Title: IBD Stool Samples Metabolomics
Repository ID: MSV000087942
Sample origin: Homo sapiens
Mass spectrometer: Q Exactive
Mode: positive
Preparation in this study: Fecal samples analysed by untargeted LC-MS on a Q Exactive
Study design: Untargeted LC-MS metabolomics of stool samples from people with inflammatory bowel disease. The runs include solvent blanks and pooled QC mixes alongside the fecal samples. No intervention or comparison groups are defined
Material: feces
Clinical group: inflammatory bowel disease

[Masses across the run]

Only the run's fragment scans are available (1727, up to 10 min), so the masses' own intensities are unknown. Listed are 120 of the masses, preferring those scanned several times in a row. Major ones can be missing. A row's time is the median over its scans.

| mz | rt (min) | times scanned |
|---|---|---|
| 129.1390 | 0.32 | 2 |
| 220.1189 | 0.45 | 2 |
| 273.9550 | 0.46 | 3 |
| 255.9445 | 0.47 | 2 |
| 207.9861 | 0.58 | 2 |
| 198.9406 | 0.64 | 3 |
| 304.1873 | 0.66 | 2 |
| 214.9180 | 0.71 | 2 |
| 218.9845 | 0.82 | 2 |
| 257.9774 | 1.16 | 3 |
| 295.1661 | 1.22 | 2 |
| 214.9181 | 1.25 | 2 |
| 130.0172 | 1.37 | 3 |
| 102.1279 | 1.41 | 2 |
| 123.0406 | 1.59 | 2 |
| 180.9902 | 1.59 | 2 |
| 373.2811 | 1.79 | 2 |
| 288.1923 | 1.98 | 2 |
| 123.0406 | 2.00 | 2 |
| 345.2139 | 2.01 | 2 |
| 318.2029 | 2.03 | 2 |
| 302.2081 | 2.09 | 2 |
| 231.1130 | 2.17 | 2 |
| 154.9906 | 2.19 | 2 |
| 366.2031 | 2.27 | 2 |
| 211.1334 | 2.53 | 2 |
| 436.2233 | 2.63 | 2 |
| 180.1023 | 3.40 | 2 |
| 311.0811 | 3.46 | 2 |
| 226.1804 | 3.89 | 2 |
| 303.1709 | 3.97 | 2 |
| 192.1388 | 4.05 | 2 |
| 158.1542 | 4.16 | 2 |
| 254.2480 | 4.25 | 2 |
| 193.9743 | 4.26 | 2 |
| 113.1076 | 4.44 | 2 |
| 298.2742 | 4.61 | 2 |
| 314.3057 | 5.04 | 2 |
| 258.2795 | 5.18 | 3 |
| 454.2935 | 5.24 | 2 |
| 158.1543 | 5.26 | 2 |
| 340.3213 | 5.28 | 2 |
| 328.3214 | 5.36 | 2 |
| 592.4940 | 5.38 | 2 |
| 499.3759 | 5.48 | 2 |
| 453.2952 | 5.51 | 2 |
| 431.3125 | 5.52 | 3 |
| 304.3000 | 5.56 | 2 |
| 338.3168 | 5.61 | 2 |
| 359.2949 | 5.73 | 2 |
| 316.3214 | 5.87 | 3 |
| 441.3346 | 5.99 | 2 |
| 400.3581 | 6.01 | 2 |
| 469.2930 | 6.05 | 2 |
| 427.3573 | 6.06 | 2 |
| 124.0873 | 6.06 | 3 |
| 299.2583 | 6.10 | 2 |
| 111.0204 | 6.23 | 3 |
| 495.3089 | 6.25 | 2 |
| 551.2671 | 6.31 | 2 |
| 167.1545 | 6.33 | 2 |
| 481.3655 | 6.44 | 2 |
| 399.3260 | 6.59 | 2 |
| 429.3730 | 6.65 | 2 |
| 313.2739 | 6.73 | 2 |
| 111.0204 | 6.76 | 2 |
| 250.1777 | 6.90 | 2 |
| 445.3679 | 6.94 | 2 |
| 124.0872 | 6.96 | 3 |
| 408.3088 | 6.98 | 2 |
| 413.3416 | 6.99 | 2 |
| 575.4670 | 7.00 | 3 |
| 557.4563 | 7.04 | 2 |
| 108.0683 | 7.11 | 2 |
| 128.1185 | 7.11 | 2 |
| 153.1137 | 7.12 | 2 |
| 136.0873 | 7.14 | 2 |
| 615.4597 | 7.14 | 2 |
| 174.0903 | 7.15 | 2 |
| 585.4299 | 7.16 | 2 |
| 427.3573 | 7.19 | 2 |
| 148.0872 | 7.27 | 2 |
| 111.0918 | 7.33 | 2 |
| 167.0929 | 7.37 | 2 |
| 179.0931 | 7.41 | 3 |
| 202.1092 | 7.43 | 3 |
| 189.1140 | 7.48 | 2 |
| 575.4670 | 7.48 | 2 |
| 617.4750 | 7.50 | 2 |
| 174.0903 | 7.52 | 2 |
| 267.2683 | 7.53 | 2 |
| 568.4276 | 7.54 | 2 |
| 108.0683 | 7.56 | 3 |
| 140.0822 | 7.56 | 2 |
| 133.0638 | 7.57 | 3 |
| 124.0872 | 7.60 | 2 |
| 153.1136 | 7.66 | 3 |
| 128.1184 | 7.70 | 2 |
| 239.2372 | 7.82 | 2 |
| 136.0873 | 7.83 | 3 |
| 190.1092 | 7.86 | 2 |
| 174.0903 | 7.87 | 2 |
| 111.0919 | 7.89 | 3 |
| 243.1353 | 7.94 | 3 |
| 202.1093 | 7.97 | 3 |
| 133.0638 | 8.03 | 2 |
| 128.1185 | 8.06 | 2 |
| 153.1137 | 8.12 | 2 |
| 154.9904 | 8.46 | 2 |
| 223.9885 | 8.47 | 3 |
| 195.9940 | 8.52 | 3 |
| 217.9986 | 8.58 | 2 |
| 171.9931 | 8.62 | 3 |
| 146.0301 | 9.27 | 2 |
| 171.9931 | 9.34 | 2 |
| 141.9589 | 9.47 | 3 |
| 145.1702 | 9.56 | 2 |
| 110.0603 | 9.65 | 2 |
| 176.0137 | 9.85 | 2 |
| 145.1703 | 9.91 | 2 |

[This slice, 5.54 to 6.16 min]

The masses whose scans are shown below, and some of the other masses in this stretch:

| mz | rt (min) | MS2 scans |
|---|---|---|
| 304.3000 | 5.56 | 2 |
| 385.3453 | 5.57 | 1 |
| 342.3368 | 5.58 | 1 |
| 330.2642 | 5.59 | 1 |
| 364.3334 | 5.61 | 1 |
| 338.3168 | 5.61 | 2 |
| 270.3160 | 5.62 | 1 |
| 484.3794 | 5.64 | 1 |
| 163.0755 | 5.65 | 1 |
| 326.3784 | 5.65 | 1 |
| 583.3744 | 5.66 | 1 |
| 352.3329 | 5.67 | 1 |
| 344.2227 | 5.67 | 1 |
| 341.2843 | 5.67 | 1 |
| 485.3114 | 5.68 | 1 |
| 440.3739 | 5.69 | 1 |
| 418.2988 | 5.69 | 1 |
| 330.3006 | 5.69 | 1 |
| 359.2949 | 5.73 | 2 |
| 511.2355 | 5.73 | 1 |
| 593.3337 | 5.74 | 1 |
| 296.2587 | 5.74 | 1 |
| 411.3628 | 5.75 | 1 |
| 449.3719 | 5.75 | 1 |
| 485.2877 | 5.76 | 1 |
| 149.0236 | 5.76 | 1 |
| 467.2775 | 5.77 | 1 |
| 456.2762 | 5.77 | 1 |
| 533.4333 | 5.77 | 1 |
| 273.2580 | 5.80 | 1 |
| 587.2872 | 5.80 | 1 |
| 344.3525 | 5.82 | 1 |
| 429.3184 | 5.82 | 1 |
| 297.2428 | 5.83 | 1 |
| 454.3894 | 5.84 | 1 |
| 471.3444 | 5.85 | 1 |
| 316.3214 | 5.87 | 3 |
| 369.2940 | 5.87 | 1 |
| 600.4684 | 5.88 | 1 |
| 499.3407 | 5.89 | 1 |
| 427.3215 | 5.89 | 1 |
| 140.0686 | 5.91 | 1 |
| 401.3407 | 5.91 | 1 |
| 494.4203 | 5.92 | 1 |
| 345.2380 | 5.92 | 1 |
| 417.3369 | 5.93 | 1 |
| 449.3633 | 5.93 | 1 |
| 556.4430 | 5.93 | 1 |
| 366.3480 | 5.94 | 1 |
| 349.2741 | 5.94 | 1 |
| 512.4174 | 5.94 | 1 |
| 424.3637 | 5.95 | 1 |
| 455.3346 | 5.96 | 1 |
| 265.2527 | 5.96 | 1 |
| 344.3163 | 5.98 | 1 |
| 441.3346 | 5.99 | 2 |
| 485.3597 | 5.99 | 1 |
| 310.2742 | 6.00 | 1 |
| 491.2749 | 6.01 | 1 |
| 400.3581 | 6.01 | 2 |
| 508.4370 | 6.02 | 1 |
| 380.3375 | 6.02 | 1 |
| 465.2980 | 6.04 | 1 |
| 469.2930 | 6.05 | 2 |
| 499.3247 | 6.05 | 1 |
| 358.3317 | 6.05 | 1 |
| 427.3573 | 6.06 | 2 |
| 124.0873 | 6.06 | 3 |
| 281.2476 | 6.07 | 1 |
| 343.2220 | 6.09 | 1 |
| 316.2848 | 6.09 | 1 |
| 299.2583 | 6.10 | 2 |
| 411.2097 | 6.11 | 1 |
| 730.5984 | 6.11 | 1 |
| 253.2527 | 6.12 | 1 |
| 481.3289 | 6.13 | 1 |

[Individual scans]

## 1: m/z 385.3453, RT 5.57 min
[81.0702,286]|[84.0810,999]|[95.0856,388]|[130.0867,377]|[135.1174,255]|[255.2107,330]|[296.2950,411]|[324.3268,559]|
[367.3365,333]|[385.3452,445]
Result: Low-mass fragments fit 135.1174 C10H15+, 130.0867 C6H12NO2+, 95.0856 C7H11+, 84.0810 C5H10N+, 81.0702 C6H9+. Often a marker: 84.0810 (lysine or pipecolate immonium); isomers are possible. No formula scored well. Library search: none.

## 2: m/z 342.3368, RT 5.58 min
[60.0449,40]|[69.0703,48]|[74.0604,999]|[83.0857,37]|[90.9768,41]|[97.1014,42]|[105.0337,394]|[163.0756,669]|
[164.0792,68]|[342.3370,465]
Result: Likely formula C21H43NO2 ([M+H]+, ion C21H44NO2+).

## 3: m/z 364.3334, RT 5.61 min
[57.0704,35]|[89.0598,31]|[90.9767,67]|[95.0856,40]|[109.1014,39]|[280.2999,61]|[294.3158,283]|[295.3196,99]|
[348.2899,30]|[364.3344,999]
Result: Low-mass fragments fit 109.1014 C8H13+, 95.0856 C7H11+, 89.0598 C4H9O2+, 57.0704 C4H9+. No formula scored well. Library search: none.

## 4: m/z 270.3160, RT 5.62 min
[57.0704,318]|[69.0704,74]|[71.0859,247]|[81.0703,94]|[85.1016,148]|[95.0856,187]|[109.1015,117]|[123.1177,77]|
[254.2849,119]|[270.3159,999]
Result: Composition C18H40N+; not identified further.
Peaks: 57.0704 C4H9+ | 69.0704 C5H9+ | 71.0859 C5H11+ | 85.1016 C6H13+ | 254.2849 C17H36N+ loss of CH4 | 270.3159 C18H40N+ precursor

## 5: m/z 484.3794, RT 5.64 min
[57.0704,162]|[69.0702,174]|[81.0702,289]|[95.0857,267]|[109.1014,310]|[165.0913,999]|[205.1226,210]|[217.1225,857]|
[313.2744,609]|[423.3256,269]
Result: Best ion formula, uncertain: C31H50NO3+.
Peaks: 57.0704 C4H9+ | 69.0702 C5H9+ | 81.0702 C6H9+ | 95.0857 C7H11+ | 109.1014 C8H13+ | 165.0913 C10H13O2+ | 205.1226 C13H17O2+ | 217.1225 C14H17O2+ | 313.2744 C19H37O3+ | 423.3256 C29H43O2+ loss of C2H7NO

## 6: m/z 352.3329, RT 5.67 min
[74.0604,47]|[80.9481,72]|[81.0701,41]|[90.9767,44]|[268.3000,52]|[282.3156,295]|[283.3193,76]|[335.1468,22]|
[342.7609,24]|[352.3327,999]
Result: Low-mass fragments fit 81.0701 C6H9+, 74.0604 C3H8NO+. Formula candidates: C21H42N3O+ 0.17. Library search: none.

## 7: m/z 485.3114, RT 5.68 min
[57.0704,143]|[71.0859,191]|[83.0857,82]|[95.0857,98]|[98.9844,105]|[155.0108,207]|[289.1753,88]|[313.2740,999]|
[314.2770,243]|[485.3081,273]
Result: Best ion formula, uncertain: C26H45O8+. This spectrum alone may not be enough to confirm it.
Peaks: 57.0704 C4H9+ | 71.0859 C5H11+ | 83.0857 C6H11+ | 95.0857 C7H11+ | 313.2740 C19H37O3+ | 485.3081 C26H45O8+ precursor

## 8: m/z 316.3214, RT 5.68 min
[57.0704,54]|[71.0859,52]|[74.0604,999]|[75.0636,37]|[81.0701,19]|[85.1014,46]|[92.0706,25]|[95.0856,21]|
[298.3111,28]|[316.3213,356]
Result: Likely formula C19H41NO2 ([M+H]+, ion C19H42NO2+).
Peaks: 57.0704 C4H9+ | 71.0859 C5H11+ | 74.0604 C3H8NO+ | 85.1014 C6H13+ | 316.3213 C19H42NO2+ precursor

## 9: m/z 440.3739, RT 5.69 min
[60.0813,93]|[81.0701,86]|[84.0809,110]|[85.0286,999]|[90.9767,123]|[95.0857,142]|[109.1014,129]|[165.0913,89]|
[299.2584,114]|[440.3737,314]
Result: Level 3: CAR 19:1 | C26H49NO4 | [M+H]+.
Peaks: 60.0813 C3H10N+ | 81.0701 C6H9+ | 84.0809 C5H10N+ | 85.0286 C4H5O2+ | 95.0857 C7H11+ | 109.1014 C8H13+ | 165.0913 C10H13O2+ | 299.2584 C18H35O3+ | 440.3737 C26H50NO4+ precursor

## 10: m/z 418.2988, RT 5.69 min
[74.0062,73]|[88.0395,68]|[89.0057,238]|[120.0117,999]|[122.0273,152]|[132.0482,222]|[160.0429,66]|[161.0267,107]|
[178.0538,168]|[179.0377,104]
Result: Formula only (level 4): C22H43NO4S, [M+H]+.
Peaks: 74.0062 C2H4NS+ | 88.0395 C3H6NO2+ | 89.0057 C3H5OS+ | 120.0117 C3H6NO2S+ | 122.0273 C3H8NO2S+ | 132.0482 C5H10NOS+ | 160.0429 C6H10NO2S+ | 161.0267 C6H9O3S+ | 178.0538 C6H12NO3S+ | 179.0377 C6H11O4S+

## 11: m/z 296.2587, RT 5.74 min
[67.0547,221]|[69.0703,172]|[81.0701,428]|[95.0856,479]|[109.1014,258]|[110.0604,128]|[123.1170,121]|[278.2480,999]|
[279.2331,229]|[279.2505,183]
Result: Composition C18H34NO2+; not identified further.
Peaks: 67.0547 C5H7+ | 69.0703 C5H9+ | 81.0701 C6H9+ | 95.0856 C7H11+ | 109.1014 C8H13+ | 110.0604 C6H8NO+ | 123.1170 C9H15+ | 278.2480 C18H32NO+ loss of H2O | 279.2331 C18H31O2+ loss of NH3

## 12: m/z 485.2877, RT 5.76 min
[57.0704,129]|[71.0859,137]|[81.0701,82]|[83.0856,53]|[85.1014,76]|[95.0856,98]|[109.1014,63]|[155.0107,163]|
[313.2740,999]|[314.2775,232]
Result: [M+H]+ of C22H45O9P. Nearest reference: LPG 16:0; the fit is partial. Branching and the place of the chain on the backbone are not determined. Belongs to lysophosphatidylglycerol.
Peaks: 109.1014 C8H13+ | 155.0107 C3H8O5P+ | 313.2740 C19H37O3+

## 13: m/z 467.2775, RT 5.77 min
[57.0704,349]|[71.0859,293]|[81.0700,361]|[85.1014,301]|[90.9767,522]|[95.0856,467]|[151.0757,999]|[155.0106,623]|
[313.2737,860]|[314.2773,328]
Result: Low-mass fragments fit 95.0856 C7H11+, 85.1014 C6H13+, 81.0700 C6H9+, 71.0859 C5H11+, 57.0704 C4H9+. Formula candidates: C22H44O8P+ 0.49; C27H40NaO5+ 0.11. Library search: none.

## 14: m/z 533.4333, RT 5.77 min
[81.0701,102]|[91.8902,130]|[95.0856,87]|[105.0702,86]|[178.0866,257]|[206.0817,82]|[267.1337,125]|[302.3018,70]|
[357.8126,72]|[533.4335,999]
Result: Low-mass fragments fit 105.0702 C8H9+, 95.0856 C7H11+, 81.0701 C6H9+. No formula scored well. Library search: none.

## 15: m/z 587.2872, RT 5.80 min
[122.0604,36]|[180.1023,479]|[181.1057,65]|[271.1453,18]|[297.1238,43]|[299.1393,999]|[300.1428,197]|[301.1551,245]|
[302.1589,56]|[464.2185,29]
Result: Composition C33H39N4O6+; not identified further.
Peaks: 180.1023 C10H14NO2+ | 297.1238 C17H17N2O3+ | 299.1393 C17H19N2O3+ | 301.1551 C17H21N2O3+

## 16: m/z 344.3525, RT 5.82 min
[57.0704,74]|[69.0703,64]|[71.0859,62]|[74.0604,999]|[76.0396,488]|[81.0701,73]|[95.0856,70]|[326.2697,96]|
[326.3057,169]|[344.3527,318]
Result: Best ion formula, uncertain: C21H46NO2+.
Peaks: 57.0704 C4H9+ | 69.0703 C5H9+ | 71.0859 C5H11+ | 74.0604 C3H8NO+ | 76.0396 C2H6NO2+ | 81.0701 C6H9+ | 95.0856 C7H11+ | 344.3527 C21H46NO2+ precursor

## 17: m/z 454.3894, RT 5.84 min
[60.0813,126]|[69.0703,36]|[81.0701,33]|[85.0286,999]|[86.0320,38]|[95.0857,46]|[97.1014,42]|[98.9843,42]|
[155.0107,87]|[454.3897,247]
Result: Composition C27H52NO4+; not identified further. Likely class: Fatty Acyls.
Peaks: 60.0813 C3H10N+ | 85.0286 C4H5O2+ | 95.0857 C7H11+ | 97.1014 C7H13+ | 454.3897 C27H52NO4+ precursor

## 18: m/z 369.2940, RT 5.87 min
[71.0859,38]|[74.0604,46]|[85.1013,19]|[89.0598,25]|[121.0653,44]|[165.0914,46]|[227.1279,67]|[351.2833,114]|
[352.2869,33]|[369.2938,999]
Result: Losses from the precursor: H2O to 351.2833. Low-mass fragments fit 165.0914 C10H13O2+, 121.0653 C8H9O+, 89.0598 C4H9O2+, 85.1013 C6H13+, 74.0604 C3H8NO+, 71.0859 C5H11+. Often a marker: 89.0598 (polyethylene glycol unit); isomers are possible. No formula scored well. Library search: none.

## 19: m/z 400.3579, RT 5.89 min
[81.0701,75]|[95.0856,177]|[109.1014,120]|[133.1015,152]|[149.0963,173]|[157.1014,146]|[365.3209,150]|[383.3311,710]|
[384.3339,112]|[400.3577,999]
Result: Best ion formula, uncertain: C27H46NO+.
Peaks: 81.0701 C6H9+ | 95.0856 C7H11+ | 109.1014 C8H13+ | 133.1015 C10H13+ | 149.0963 C10H13O+ | 157.1014 C12H13+ | 365.3209 C27H41+ loss of H2O + NH3 | 383.3311 C27H43O+ loss of NH3 | 400.3577 C27H46NO+ precursor

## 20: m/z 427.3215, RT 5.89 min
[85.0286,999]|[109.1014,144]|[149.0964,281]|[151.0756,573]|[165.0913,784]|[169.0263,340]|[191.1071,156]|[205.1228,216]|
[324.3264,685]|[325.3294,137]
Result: Likely formula C28H42O3 ([M+H]+, ion C28H43O3+). Likely class: Prenol lipids.
Peaks: 85.0286 C4H5O2+ | 109.1014 C8H13+ | 149.0964 C10H13O+ | 151.0756 C9H11O2+ | 165.0913 C10H13O2+ | 191.1071 C12H15O2+ | 205.1228 C13H17O2+

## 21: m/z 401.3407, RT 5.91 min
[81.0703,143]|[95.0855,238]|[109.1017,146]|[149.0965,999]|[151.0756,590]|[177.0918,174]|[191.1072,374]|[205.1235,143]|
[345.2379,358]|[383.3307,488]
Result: Best ion formula, uncertain: C27H45O2+.
Peaks: 81.0703 C6H9+ | 95.0855 C7H11+ | 109.1017 C8H13+ | 149.0965 C10H13O+ | 151.0756 C9H11O2+ | 177.0918 C11H13O2+ | 191.1072 C12H15O2+ | 205.1235 C13H17O2+ | 383.3307 C27H43O+ loss of H2O

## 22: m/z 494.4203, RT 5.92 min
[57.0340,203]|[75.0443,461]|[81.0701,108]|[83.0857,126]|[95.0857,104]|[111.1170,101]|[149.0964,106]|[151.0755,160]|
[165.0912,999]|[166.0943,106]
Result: Formula candidates: C30H56NO4+ 0.86. If C30H56NO4+: fragment formulas: 165.0912 C10H13O2+, 151.0755 C9H11O2+, 149.0964 C10H13O+, 111.1170 C8H15+, 95.0857 C7H11+, 83.0857 C6H11+, 81.0701 C6H9+, 75.0443 C3H7O2+, 57.0340 C3H5O+. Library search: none.

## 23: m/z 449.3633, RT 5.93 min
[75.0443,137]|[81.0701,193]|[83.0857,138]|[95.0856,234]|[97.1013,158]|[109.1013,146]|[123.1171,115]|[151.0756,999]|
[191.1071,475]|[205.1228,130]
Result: Best ion formula, uncertain: C28H49O4+.
Peaks: 75.0443 C3H7O2+ | 81.0701 C6H9+ | 83.0857 C6H11+ | 95.0856 C7H11+ | 97.1013 C7H13+ | 109.1013 C8H13+ | 123.1171 C9H15+ | 151.0756 C9H11O2+ | 191.1071 C12H15O2+ | 205.1228 C13H17O2+

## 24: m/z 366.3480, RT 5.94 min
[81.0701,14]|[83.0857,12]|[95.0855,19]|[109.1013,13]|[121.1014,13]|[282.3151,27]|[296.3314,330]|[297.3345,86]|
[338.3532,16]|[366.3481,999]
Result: Low-mass fragments fit 95.0855 C7H11+. Formula candidates: C22H44N3O+ 0.36. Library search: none.

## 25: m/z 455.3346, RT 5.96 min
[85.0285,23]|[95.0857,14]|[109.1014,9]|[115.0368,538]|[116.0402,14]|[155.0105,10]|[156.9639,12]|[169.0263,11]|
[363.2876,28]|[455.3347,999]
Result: Likely formula C24H48O6 ([M+Na]+, ion C24H48NaO6+).
Peaks: 85.0285 C4H5O2+ | 115.0368 C3H8NaO3+ | 363.2876 C21H40NaO3+ loss of C3H8O3 | 455.3347 C24H48NaO6+ precursor

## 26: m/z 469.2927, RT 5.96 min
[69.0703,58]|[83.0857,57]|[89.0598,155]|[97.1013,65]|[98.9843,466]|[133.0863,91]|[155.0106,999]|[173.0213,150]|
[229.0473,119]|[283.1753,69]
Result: [M+H]+ of LPG O-16:1, C22H45O8P.
Peaks: 69.0703 C5H9+ | 83.0857 C6H11+ | 89.0598 C4H9O2+ | 97.1013 C7H13+ | 98.9843 H4O4P+ | 133.0863 C6H13O3+ | 155.0106 C3H8O5P+ | 173.0213 C3H10O6P+ | 229.0473 C6H14O7P+

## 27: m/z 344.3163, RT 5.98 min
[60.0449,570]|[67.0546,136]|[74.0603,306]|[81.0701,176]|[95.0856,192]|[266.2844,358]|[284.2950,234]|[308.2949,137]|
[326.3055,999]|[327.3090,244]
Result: [M+H]+ of Cer 20:0;O2, C20H41NO3.
Peaks: 60.0449 C2H6NO+ | 67.0546 C5H7+ | 74.0603 C3H8NO+ | 81.0701 C6H9+ | 95.0856 C7H11+ | 266.2844 C18H36N+ loss of C2H6O3 | 284.2950 C18H38NO+ loss of C2H4O2 | 308.2949 C20H38NO+ loss of 2 H2O | 326.3055 C20H40NO2+ loss of H2O

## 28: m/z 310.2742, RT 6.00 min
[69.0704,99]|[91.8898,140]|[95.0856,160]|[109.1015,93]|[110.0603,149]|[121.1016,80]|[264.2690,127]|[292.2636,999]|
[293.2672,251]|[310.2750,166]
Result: Composition C19H36NO2+; not identified further.
Peaks: 69.0704 C5H9+ | 95.0856 C7H11+ | 109.1015 C8H13+ | 110.0603 C6H8NO+ | 121.1016 C9H13+ | 264.2690 C18H34N+ loss of CH2O2 | 292.2636 C19H34NO+ loss of H2O | 310.2750 C19H36NO2+ precursor

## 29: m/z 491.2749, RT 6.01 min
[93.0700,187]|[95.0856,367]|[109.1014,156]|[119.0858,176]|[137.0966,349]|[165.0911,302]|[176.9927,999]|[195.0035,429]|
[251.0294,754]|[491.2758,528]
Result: Elutes with scan 26, and the two masses fit one molecule, C22H45O8P, as [M+H]+ there and [M+Na]+ here. Probably LPG O-16:1, C22H45O8P, as [M+Na]+. Another ion of the same compound would help confirm this.
Peaks: 93.0700 C7H9+ | 95.0856 C7H11+ | 109.1014 C8H13+ | 119.0858 C9H11+ | 137.0966 C9H13O+ | 165.0911 C10H13O2+ | 176.9927 C3H7NaO5P+ | 195.0035 C3H9NaO6P+ | 251.0294 C6H13NaO7P+ | 491.2758 C22H45NaO8P+ precursor

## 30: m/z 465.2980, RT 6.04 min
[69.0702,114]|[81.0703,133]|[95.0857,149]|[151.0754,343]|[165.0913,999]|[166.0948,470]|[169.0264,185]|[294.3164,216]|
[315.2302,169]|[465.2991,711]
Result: Best ion formula, uncertain: C28H42NaO4+. Another ion of the same compound would help confirm this.
Peaks: 69.0702 C5H9+ | 81.0703 C6H9+ | 95.0857 C7H11+ | 151.0754 C9H11O2+ | 165.0913 C10H13O2+ | 169.0264 C9H6NaO2+ | 315.2302 C19H32NaO2+ | 465.2991 C28H42NaO4+ precursor

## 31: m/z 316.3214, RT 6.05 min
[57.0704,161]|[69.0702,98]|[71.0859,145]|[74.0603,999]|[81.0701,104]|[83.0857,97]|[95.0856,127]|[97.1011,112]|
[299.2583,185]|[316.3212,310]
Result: Best ion formula, uncertain: C19H42NO2+.
Peaks: 57.0704 C4H9+ | 69.0702 C5H9+ | 71.0859 C5H11+ | 74.0603 C3H8NO+ | 81.0701 C6H9+ | 83.0857 C6H11+ | 95.0856 C7H11+ | 97.1011 C7H13+ | 316.3212 C19H42NO2+ precursor

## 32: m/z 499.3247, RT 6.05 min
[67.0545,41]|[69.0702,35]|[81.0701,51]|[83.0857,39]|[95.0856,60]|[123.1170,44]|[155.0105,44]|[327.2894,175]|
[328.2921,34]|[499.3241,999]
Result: Low-mass fragments fit 123.1170 C9H15+, 95.0856 C7H11+, 83.0857 C6H11+, 81.0701 C6H9+, 69.0702 C5H9+, 67.0545 C5H7+. Formula candidates: C25H48NaO8+ 0.27. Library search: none.

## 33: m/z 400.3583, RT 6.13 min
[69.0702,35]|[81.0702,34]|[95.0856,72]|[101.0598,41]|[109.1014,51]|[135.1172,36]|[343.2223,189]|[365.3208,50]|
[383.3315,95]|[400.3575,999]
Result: Losses from the precursor: NH3 to 383.3315, H2O + NH3 to 365.3208. Low-mass fragments fit 135.1172 C10H15+, 109.1014 C8H13+, 101.0598 C5H9O2+, 95.0856 C7H11+, 81.0702 C6H9+, 69.0702 C5H9+. No formula scored well. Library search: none.

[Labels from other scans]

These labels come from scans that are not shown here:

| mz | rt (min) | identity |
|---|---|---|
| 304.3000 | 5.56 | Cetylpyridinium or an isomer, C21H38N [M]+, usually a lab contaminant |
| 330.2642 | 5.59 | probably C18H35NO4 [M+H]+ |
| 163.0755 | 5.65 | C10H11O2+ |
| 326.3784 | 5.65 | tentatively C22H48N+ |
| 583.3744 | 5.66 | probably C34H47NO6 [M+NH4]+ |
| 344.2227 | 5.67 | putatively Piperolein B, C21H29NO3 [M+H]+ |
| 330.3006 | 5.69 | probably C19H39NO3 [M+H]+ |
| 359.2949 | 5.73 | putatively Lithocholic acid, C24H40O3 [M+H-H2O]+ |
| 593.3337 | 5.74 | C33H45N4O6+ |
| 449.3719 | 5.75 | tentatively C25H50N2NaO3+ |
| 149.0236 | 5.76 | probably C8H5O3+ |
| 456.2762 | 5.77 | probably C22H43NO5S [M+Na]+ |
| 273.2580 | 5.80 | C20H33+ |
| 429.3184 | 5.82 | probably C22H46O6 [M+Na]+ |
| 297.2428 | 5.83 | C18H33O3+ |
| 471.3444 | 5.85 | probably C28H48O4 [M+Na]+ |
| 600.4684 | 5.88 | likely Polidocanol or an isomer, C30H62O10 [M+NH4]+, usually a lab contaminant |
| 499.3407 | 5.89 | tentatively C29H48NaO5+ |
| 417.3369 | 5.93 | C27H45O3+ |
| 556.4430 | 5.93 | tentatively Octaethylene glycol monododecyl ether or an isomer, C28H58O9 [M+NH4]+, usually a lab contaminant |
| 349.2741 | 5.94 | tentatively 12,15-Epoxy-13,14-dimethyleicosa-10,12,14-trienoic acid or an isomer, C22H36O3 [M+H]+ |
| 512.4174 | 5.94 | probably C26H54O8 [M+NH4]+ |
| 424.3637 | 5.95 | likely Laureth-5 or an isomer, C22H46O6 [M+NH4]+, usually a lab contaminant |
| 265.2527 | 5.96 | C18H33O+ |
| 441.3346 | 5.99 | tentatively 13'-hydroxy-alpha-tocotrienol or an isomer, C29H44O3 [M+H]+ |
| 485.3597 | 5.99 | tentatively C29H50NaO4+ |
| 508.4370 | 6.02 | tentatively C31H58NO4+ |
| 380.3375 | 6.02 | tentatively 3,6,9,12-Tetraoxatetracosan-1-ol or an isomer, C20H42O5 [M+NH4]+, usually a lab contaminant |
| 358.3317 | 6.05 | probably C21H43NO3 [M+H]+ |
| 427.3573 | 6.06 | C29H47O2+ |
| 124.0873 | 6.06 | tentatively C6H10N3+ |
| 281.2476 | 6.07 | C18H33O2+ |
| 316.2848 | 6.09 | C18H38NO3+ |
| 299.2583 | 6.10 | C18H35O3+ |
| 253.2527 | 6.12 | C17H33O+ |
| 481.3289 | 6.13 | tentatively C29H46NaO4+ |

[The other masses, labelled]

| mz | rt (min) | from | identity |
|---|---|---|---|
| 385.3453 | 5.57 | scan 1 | unknown |
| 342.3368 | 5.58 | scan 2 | probably C21H43NO2 [M+H]+ |
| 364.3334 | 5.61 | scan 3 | unknown |
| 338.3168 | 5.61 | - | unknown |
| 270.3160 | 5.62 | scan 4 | C18H40N+ |
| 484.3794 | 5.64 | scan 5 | tentatively C31H50NO3+ |
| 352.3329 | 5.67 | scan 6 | unknown |
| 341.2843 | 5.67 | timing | probably [M+H-2H2O]+ of the molecule that gives 359.2949 (putatively Lithocholic acid) |
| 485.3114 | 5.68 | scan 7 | tentatively C26H45O8+ |
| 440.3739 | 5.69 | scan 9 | CAR 19:1, C26H49NO4 [M+H]+ |
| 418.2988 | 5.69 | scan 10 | probably C22H43NO4S [M+H]+ |
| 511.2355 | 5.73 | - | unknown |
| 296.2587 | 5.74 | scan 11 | C18H34NO2+ |
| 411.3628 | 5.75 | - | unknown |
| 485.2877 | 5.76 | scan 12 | tentatively LPG 16:0 or an isomer, C22H45O9P [M+H]+ |
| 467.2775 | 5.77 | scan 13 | unknown |
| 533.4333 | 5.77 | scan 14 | unknown |
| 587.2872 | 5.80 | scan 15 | C33H39N4O6+ |
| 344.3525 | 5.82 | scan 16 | tentatively C21H46NO2+ |
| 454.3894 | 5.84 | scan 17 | C27H52NO4+ |
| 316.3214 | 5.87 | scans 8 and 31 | probably C19H41NO2 [M+H]+ |
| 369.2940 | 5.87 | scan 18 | unknown |
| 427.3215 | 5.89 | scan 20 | probably C28H42O3 [M+H]+ |
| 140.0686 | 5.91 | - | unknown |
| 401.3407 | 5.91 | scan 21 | tentatively C27H45O2+ |
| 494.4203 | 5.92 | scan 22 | unknown |
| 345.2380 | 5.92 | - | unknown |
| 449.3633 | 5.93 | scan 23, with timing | probably [M+H]+ of the molecule that gives 471.3444 (C28H48O4) |
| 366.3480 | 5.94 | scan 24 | unknown |
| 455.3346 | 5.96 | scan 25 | probably C24H48O6 [M+Na]+ |
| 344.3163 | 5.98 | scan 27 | Cer 20:0;O2, C20H41NO3 [M+H]+ |
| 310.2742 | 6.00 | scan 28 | C19H36NO2+ |
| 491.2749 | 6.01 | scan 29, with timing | probably [M+Na]+ of the molecule that gives 469.2930 (LPG O-16:1) |
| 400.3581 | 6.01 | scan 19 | tentatively C27H46NO+ |
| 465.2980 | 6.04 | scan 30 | tentatively C28H42NaO4+ |
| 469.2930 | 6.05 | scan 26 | LPG O-16:1, C22H45O8P [M+H]+ |
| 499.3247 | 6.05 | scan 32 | unknown |
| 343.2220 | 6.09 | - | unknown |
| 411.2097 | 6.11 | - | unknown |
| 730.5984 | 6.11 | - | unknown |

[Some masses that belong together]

- At 5.73 min, 2 masses probably come from one molecule, putatively Lithocholic acid (C24H40O3): 359.2949 [M+H-H2O]+ and 341.2843 [M+H-2H2O]+.
- At 5.85 min, 2 masses probably come from one molecule, C28H48O4: 471.3444 [M+Na]+ and 449.3633 [M+H]+.
- At 6.05 min, 2 masses probably come from one molecule, LPG O-16:1 (C22H45O8P): 469.2930 [M+H]+ and 491.2749 [M+Na]+.